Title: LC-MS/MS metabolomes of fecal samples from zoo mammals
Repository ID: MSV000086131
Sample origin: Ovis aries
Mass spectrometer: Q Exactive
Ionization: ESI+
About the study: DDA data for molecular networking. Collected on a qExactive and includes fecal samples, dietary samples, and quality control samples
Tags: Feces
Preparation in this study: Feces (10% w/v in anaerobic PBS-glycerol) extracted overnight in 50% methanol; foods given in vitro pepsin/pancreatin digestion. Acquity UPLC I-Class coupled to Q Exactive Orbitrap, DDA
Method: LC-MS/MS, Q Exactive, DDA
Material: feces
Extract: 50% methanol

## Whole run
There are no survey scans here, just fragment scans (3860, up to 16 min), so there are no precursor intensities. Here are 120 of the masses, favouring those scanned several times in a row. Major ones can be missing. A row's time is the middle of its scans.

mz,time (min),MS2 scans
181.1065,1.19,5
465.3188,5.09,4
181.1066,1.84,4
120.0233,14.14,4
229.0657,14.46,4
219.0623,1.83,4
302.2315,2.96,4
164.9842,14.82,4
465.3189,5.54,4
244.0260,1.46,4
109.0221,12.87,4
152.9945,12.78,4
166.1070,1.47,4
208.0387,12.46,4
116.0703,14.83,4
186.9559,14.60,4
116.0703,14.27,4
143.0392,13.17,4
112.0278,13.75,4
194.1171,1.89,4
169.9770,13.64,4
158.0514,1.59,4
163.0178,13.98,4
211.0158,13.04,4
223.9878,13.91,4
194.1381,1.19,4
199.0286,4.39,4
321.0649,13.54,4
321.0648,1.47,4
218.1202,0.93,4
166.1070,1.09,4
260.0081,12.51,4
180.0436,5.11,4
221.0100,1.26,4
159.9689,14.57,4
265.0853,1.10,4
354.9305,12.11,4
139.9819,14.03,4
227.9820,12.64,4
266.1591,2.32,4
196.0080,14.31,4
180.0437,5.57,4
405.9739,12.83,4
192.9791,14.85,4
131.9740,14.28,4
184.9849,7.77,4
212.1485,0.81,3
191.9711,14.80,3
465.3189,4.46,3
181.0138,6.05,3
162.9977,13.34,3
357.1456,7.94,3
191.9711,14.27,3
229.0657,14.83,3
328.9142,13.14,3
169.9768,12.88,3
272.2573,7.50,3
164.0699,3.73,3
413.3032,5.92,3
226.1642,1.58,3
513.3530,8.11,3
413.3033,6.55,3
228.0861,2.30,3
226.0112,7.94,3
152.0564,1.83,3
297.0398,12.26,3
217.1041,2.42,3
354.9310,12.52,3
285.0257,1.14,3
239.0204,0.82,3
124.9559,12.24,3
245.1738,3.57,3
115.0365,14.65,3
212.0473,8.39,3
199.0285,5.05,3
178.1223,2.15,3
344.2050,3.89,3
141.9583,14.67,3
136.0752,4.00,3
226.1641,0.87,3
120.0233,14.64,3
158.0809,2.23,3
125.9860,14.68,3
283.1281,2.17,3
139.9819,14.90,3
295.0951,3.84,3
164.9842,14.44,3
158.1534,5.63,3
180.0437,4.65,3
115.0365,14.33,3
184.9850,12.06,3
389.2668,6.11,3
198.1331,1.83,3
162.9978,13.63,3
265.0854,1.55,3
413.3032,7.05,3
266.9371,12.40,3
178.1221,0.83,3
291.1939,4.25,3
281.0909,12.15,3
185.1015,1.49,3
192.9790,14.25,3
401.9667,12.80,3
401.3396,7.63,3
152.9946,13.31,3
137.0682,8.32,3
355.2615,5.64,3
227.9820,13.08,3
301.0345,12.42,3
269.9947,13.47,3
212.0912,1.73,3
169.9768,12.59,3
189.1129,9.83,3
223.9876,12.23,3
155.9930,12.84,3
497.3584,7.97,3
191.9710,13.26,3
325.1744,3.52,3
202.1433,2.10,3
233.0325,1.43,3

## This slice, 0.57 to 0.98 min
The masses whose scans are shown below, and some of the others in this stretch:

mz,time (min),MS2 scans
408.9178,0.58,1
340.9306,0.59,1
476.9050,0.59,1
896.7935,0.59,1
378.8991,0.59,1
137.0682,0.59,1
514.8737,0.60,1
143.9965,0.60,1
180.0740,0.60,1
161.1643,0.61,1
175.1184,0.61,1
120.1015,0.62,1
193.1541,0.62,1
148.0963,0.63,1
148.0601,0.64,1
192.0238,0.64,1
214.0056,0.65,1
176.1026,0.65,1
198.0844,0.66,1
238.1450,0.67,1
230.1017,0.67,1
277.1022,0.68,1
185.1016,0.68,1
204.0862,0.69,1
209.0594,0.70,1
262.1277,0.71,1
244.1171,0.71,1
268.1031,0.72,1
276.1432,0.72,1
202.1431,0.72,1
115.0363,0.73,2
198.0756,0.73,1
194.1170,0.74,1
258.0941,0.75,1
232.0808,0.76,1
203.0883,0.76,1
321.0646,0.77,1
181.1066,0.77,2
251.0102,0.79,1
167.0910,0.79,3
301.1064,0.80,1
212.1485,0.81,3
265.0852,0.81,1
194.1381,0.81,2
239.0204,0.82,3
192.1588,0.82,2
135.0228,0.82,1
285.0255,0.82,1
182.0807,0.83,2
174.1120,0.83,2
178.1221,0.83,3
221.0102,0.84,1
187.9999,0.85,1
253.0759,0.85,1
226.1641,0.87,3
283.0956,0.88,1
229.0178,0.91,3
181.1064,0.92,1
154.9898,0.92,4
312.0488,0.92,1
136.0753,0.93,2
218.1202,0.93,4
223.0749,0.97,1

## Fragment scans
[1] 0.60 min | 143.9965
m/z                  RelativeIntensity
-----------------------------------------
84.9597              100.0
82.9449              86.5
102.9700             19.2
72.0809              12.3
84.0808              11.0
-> Likely inorganic or metal-containing ion. Estimated probability 0.65.

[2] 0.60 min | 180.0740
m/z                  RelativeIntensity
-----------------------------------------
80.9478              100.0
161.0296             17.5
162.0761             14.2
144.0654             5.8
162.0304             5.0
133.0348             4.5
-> Not annotated.

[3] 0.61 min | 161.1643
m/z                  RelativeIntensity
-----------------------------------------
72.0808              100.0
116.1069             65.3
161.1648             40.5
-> Tentatively 2-[2-(dimethylamino)ethoxy]-N,N-dimethylethanamine, CN(C)CCOCCN(C)C (C8H20N2O, [M+H]+). Estimated probability 0.67. Likely class: Organonitrogen compounds.
Peak formulas, by exact mass:
- 72.0808 = C4H10N+ loss of C4H11NO
- 116.1069 = C6H14NO+ loss of C2H7N
- 161.1648 = C8H21N2O+ precursor
Structure candidates for C8H20N2O [M+H]+, most likely first:
- 2-[2-(dimethylamino)ethoxy]-N,N-dimethylethanamine, CN(C)CCOCCN(C)C: 67%
- not listed: 33%

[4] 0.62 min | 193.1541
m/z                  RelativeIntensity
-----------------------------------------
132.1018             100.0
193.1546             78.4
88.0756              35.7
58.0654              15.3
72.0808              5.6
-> Ion C8H21N2O3+, likely [M+H]+ of C8H20N2O3; structure open. Estimated probability 0.88.
Peak formulas, by exact mass:
- 58.0654 = C3H8N+
- 72.0808 = C4H10N+
- 88.0756 = C4H10NO+
- 132.1018 = C6H14NO2+ loss of C2H7NO
- 193.1546 = C8H21N2O3+ precursor

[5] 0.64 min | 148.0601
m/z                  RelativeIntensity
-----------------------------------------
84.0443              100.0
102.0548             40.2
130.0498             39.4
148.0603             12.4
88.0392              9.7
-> glutamic acid, C5H9NO4, [M+H]+, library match (level 2). SMILES NC(CCC(=O)O)C(=O)O.
Peak formulas, by exact mass:
- 84.0443 = C4H6NO+ loss of CH2O2 + H2O
- 102.0548 = C4H8NO2+ loss of CH2O2
- 130.0498 = C5H8NO3+ loss of H2O
- 148.0603 = C5H10NO4+ precursor

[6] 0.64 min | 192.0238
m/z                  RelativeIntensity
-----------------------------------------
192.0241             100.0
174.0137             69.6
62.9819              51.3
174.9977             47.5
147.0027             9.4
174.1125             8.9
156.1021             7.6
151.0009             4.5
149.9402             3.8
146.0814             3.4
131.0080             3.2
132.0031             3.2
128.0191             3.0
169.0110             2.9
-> Comes out with scan 5, and together they fit one molecule, C5H9NO4, as [M+H]+ there and [M+2Na-H]+ here. Without that clue: Mass differences fit NH3 to 174.9977, H2O to 174.0137, CH3NO to 147.0027, C5H7NO3 to 62.9819.

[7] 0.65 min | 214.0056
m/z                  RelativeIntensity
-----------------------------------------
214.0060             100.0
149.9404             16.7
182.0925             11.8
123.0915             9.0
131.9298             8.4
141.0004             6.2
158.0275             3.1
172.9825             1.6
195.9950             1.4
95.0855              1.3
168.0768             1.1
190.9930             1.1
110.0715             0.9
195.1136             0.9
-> Not annotated.

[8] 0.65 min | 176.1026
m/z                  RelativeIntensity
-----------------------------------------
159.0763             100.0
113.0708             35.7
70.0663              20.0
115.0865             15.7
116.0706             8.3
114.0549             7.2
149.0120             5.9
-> Level 2: Citrulline | C6H13N3O3 | [M+H]+ | C(CCNC(N)=O)C(N)C(=O)O No standard was run, so an isomer is possible. Compound class: Organic acids and derivatives / Carboxylic acids and derivatives.
Peak formulas, by exact mass:
- 113.0708 = C5H9N2O+ loss of CH5NO2
- 114.0549 = C5H8NO2+ loss of CH6N2O
- 115.0865 = C5H11N2O+ loss of CH3NO2
- 116.0706 = C5H10NO2+ (*CCCC(N)C(=O)O)
- 159.0763 = C6H11N2O3+ loss of NH3

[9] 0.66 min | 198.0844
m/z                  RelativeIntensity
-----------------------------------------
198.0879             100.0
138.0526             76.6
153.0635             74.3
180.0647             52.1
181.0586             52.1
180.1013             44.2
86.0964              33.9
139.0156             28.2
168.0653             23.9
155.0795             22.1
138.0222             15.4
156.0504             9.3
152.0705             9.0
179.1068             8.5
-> Comes out with scan 8, and the two masses fit one molecule, C6H13N3O3, as [M+H]+ there and [M+Na]+ here. Without that clue: Mass differences fit NH3 to 181.0586, HNCO to 155.0795, CH3NO to 153.0635.

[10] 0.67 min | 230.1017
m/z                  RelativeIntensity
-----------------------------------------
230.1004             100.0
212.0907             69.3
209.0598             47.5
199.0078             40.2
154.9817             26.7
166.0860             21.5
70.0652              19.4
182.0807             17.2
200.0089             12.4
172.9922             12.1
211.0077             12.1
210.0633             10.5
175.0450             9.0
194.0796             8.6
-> Mass differences fit CH2O2 + H2O to 166.0860. By mass alone: 70.0652 C4H8N+.

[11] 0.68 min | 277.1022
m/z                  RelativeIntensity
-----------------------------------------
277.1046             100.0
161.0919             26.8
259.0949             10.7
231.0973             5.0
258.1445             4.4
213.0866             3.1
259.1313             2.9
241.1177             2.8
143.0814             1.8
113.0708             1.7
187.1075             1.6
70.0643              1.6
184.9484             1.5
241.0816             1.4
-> Mass differences fit CH2O2 to 231.0973, CH2O2 + H2O to 213.0866. By mass alone: 161.0919 C6H13N2O3+, 143.0814 C6H11N2O2+, 113.0708 C5H9N2O+.

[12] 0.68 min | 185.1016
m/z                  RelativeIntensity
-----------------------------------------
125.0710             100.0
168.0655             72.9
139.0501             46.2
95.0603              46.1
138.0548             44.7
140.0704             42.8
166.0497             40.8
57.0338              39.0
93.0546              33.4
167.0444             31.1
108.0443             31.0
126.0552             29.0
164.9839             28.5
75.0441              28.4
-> By mass alone: 140.0704 C7H10NO2+, 139.0501 C6H7N2O2+, 138.0548 C7H8NO2+, 126.0552 C6H8NO2+, 125.0710 C6H9N2O+, 108.0443 C6H6NO+, 95.0603 C5H7N2+, 93.0546 C3H9O3+, 57.0338 C3H5O+.

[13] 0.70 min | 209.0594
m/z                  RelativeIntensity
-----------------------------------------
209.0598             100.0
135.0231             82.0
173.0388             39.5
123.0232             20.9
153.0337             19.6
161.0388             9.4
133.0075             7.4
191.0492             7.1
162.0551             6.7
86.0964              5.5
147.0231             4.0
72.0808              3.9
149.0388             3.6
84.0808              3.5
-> Reads as calcium adduct ion (CaC8H13N2O2+). A better scan would help confirm this. Estimated probability 0.69.

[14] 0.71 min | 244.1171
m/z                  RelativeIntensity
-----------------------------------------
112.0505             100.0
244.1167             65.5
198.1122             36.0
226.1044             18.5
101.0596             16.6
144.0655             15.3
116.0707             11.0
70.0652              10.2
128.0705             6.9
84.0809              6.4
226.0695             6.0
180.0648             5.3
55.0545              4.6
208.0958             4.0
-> Ion formula C11H18NO5+; adduct and structure open. This ion alone may not settle the call.

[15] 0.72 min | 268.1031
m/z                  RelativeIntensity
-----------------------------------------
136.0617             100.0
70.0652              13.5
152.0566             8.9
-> [M+H]+ of C10H13N5O4, probably Adenosine, Nc1ncnc2c1ncn2C1OC(CO)C(O)C1O. Estimated probability 0.71. Likely class: Purine nucleosides.
Peak formulas, by exact mass:
- 70.0652 = C4H8N+
- 136.0617 = C5H6N5+ protonated adenine
- 152.0566 = C5H6N5O+
Structure candidates for C10H13N5O4 [M+H]+, most likely first:
- Adenosine, Nc1ncnc2c1ncn2C1OC(CO)C(O)C1O: 71%
- not listed: 29%

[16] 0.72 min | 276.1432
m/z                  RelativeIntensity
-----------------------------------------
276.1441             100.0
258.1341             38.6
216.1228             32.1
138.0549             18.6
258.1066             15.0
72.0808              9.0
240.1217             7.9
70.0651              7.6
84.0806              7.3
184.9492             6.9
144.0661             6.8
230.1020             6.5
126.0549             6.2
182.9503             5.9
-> Ion C12H22NO6+, likely [M+H]+ of C12H21NO6; structure open. Estimated probability 0.84.
Peak formulas, by exact mass:
- 70.0651 = C4H8N+
- 72.0808 = C4H10N+
- 84.0806 = C5H10N+
- 126.0549 = C6H8NO2+
- 138.0549 = C7H8NO2+
- 144.0661 = C6H10NO3+
- 216.1228 = C10H18NO4+ loss of C2H4O2
- 230.1020 = C10H16NO5+ loss of C2H6O
- 258.1341 = C12H20NO5+ loss of H2O
- 276.1441 = C12H22NO6+ precursor

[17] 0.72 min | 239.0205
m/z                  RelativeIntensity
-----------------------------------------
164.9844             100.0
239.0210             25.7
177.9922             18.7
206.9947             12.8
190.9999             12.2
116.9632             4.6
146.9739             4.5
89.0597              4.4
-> Reads as iron adduct ion (FeC6H15O6+). Estimated probability 0.93.

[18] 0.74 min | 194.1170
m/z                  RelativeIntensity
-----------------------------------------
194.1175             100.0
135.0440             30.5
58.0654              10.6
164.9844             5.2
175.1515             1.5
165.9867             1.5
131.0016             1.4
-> Ion formula probably C11H16NO2+. Estimated probability 0.64.
Peak formulas, by exact mass:
- 58.0654 = C3H8N+
- 135.0440 = C8H7O2+ loss of C3H9N
- 194.1175 = C11H16NO2+ precursor

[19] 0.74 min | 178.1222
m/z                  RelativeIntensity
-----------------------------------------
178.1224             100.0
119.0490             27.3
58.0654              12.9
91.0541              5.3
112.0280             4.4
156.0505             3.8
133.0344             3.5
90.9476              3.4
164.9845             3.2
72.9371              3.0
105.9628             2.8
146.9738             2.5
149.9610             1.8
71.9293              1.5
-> Ion C11H16NO+, likely [M+H]+ of C11H15NO; structure open. Estimated probability 0.89.
Peak formulas, by exact mass:
- 58.0654 = C3H8N+
- 91.0541 = C7H7+ loss of C4H9NO
- 119.0490 = C8H7O+ loss of C3H9N
- 178.1224 = C11H16NO+ precursor

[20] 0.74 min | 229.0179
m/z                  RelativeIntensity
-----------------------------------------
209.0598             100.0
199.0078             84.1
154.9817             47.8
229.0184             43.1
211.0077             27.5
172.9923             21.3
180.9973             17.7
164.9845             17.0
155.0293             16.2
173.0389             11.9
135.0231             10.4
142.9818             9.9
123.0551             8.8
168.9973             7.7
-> Mass differences fit H2O to 211.0077, CH2O to 199.0078.

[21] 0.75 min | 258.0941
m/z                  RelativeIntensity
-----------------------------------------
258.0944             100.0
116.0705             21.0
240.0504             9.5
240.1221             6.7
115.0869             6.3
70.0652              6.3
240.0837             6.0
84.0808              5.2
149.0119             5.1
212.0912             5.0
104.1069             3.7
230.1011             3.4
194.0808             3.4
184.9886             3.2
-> Ion formula probably C9H17NNaO6+. This ion alone may not settle the call. Estimated probability 0.81.
Peak formulas, by exact mass:
- 70.0652 = C4H8N+
- 84.0808 = C5H10N+
- 104.1069 = C5H14NO+
- 116.0705 = C5H10NO2+
- 240.0837 = C9H15NNaO5+ loss of H2O
- 258.0944 = C9H17NNaO6+ precursor

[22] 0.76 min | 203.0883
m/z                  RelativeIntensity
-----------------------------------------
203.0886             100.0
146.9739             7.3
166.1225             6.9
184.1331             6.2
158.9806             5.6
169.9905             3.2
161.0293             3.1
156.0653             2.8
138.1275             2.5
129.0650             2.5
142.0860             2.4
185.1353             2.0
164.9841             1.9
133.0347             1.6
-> Ion formula C7H16NaO5+; adduct and structure open. This ion alone may not settle the call.

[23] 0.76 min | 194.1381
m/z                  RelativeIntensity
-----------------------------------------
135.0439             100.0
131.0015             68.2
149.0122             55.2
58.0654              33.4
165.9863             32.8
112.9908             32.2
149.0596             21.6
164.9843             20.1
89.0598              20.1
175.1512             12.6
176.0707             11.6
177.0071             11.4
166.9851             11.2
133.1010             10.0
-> Ion formula probably C8H20NO4+.

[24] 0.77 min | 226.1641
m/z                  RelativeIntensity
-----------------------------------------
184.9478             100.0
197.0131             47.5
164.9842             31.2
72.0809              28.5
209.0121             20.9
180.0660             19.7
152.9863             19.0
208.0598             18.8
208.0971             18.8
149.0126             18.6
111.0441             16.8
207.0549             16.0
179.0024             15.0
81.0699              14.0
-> By mass alone: 81.0699 C6H9+, 72.0809 C4H10N+.

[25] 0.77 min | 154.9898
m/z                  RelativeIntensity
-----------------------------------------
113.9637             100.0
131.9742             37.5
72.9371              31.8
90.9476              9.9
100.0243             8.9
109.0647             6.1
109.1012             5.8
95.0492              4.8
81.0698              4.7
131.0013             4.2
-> Likely inorganic or metal-containing ion. Estimated probability 0.80.

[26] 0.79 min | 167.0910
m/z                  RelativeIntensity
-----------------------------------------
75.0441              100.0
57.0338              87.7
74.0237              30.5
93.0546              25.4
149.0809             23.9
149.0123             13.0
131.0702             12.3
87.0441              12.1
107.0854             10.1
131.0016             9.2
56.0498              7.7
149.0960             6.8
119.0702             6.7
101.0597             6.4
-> [M+H]+ of C6H14O5, probably Diglycerol, OCC(O)COCC(O)CO. Estimated probability 0.74. Likely class: Glycerolipids.
Peak formulas, by exact mass:
- 57.0338 = C3H5O+
- 75.0441 = C3H7O2+ loss of C3H8O3
- 87.0441 = C4H7O2+
- 93.0546 = C3H9O3+ loss of C3H6O2
- 101.0597 = C5H9O2+
- 119.0702 = C5H11O3+ loss of CH4O2
- 131.0702 = C6H11O3+ loss of 2 H2O
- 149.0809 = C6H13O4+ loss of H2O
Structure candidates for C6H14O5 [M+H]+, most likely first:
- Diglycerol, OCC(O)COCC(O)CO: 74%
- not listed: 26%

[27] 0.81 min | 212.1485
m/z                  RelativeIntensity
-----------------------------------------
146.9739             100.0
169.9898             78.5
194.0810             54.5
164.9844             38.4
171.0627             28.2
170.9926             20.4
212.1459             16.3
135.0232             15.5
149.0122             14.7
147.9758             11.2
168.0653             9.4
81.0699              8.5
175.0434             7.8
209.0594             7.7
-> Ion formula probably C8H22NO5+. This ion alone may not settle the call. Much of the strong signal is not assigned to this ion.

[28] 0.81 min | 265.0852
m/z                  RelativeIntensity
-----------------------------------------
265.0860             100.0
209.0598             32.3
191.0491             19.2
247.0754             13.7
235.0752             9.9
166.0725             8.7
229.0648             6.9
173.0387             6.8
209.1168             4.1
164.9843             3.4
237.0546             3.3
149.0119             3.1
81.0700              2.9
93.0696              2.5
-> Formula only (level 4): ion C17H13O3+; adduct uncertain.
Peak formulas, by exact mass:
- 209.0598 = C14H9O2+ loss of C3H4O
- 229.0648 = C17H9O+ loss of 2 H2O
- 235.0752 = C16H11O2+ loss of CH2O
- 237.0546 = C15H9O3+ loss of C2H4
- 247.0754 = C17H11O2+ loss of H2O
- 265.0860 = C17H13O3+ precursor

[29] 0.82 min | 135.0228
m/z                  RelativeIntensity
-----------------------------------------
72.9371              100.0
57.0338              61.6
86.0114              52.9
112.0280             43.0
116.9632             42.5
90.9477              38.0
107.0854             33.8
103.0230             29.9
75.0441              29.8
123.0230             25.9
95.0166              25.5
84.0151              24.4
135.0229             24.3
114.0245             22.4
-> By mass alone: 75.0441 C3H7O2+, 57.0338 C3H5O+.

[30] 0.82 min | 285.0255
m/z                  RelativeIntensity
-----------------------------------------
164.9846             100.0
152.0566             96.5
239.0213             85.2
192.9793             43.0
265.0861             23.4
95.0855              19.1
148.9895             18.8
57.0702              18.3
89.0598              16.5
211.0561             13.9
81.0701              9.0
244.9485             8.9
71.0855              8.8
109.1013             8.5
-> Reads as iron adduct ion (FeC7H17O8+). A better scan would help confirm this. Estimated probability 0.74.

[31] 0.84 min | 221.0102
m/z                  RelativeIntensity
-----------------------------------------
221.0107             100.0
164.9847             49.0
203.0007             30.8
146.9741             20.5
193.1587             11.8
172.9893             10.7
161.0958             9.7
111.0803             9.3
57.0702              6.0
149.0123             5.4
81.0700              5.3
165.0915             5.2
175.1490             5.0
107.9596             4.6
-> Reads as iron adduct ion (FeC6H13O5+). Estimated probability 0.71.

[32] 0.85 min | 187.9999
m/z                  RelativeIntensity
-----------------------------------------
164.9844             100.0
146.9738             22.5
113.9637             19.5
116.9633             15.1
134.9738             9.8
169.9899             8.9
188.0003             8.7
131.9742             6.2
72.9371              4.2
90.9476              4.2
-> Likely inorganic or metal-containing ion. Estimated probability 0.80.

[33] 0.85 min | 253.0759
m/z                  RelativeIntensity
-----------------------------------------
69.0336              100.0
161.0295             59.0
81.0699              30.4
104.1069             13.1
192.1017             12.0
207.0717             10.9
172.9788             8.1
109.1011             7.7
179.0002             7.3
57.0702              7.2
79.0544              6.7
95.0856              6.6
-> Mass differences fit CH2O2 to 207.0717. By mass alone: 109.1011 C8H13+, 95.0856 C7H11+, 81.0699 C6H9+, 79.0544 C6H7+, 69.0336 C4H5O+, 57.0702 C4H9+.

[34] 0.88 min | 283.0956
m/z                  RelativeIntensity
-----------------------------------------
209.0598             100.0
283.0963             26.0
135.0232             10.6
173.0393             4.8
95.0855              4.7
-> Ion formula probably C17H15O4+. The call may need more than this one scan. Estimated probability 0.65.
Peak formulas, by exact mass:
- 209.0598 = C14H9O2+ loss of C3H6O2
- 283.0963 = C17H15O4+ precursor

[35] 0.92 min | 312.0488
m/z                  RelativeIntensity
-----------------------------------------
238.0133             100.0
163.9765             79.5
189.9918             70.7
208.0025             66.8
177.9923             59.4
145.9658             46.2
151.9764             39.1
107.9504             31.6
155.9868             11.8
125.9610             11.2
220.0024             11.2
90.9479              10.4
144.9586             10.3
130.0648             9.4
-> Reads as iron adduct ion (FeC9H20O8+). Estimated probability 0.84.

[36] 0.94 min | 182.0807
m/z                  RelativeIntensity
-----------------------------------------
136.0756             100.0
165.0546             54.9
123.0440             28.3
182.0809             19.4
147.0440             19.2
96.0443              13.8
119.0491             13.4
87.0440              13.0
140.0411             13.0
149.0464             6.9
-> Putatively Tyrosine (C9H11NO3, [M+H]+): NC(Cc1ccc(O)cc1)C(=O)O. Belongs to Organic acids and derivatives > Carboxylic acids and derivatives.
Peak formulas, by exact mass:
- 119.0491 = C8H7O+ loss of CH5NO2
- 123.0440 = C7H7O2+ loss of C2H5NO
- 136.0756 = C8H10NO+ loss of CH2O2
- 147.0440 = C9H7O2+ loss of H2O + NH3
- 165.0546 = C9H9O3+ loss of NH3
- 182.0809 = C9H12NO3+ precursor

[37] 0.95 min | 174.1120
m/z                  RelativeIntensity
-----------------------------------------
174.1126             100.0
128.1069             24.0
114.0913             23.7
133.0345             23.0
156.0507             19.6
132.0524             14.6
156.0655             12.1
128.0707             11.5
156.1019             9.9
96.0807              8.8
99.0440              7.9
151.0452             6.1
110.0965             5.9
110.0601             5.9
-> Ion C8H16NO3+, likely [M+H]+ of C8H15NO3; structure open. Estimated probability 0.90. Likely class: Carboxylic acids and derivatives.
Peak formulas, by exact mass:
- 96.0807 = C6H10N+ loss of C2H6O3
- 99.0440 = C5H7O2+ loss of C3H9NO
- 110.0601 = C6H8NO+
- 110.0965 = C7H12N+ loss of CH2O2 + H2O
- 114.0913 = C6H12NO+ loss of C2H4O2
- 128.0707 = C6H10NO2+ loss of C2H6O
- 128.1069 = C7H14NO+ loss of CH2O2
- 156.1019 = C8H14NO2+ loss of H2O
- 174.1126 = C8H16NO3+ precursor

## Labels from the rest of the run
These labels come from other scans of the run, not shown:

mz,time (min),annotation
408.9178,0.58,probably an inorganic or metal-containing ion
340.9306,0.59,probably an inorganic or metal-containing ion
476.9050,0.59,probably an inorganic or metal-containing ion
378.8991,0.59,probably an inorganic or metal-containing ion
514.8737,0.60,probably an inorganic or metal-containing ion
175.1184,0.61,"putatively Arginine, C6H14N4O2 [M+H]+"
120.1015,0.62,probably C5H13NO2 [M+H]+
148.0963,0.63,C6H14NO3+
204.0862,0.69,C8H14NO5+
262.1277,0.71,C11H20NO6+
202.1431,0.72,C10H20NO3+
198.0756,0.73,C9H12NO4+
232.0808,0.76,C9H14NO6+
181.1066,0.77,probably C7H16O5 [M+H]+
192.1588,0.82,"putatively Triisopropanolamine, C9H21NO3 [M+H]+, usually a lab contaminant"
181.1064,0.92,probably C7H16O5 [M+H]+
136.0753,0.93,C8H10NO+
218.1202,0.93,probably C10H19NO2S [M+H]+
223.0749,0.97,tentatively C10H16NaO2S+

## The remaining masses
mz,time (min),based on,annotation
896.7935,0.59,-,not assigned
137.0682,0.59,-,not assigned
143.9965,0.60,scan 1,probably an inorganic or metal-containing ion
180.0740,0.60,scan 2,not assigned
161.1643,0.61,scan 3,"tentatively 2-[2-(dimethylamino)ethoxy]-N,N-dimethylethanamine, C8H20N2O [M+H]+, usually a lab contaminant"
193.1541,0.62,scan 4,probably C8H20N2O3 [M+H]+
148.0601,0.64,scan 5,"putatively glutamic acid, C5H9NO4 [M+H]+"
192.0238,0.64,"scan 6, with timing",probably [M+2Na-H]+ of the molecule that gives 148.0601 (putatively glutamic acid)
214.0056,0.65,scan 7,not assigned
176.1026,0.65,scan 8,"putatively Citrulline, C6H13N3O3 [M+H]+"
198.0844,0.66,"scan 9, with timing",probably [M+Na]+ of the molecule that gives 176.1026 (putatively Citrulline)
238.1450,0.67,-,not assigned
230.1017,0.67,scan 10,not assigned
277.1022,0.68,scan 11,not assigned
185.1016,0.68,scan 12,not assigned
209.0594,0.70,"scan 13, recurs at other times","probably a calcium adduct ion (perhaps background, or a peak's tail)"
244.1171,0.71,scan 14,probably C11H18NO5+
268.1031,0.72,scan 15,"likely Adenosine, C10H13N5O4 [M+H]+"
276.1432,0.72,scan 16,probably C12H21NO6 [M+H]+
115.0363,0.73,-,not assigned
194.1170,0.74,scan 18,tentatively C11H16NO2+
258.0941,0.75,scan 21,tentatively C9H17NNaO6+
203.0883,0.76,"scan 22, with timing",probably [M+Na]+ of the molecule that gives 181.1066 (C7H16O5)
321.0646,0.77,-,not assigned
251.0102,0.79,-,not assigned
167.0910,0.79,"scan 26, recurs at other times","likely Diglycerol, C6H14O5 [M+H]+ (perhaps background, or a peak's tail)"
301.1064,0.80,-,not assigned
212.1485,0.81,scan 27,tentatively C8H22NO5+ (the spectrum may be mixed)
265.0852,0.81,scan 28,C17H13O3+
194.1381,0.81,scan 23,tentatively C8H20NO4+
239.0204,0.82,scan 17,probably an iron adduct ion
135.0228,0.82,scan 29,not assigned
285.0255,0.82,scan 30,probably an iron adduct ion
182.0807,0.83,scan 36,"putatively Tyrosine, C9H11NO3 [M+H]+"
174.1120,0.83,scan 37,probably C8H15NO3 [M+H]+
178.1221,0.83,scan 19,probably C11H15NO [M+H]+
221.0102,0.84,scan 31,probably an iron adduct ion
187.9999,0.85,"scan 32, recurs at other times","probably an inorganic or metal-containing ion (perhaps background, or a peak's tail)"
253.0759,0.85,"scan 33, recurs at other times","not assigned (perhaps background, or a peak's tail)"
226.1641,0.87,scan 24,not assigned
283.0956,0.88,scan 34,tentatively C17H15O4+
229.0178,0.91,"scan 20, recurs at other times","not assigned (perhaps background, or a peak's tail)"
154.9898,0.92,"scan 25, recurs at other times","probably an inorganic or metal-containing ion (perhaps background, or a peak's tail)"
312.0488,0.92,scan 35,probably an iron adduct ion

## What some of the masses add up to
- At 0.64 min, 2 masses probably come from one molecule, putatively glutamic acid (C5H9NO4): 148.0601 [M+H]+ and 192.0238 [M+2Na-H]+.
- At 0.65 min, 2 masses probably come from one molecule, putatively Citrulline (C6H13N3O3): 176.1026 [M+H]+ and 198.0844 [M+Na]+.
- At 0.77 min, 2 masses probably come from one molecule, C7H16O5: 181.1066 [M+H]+ and 203.0883 [M+Na]+.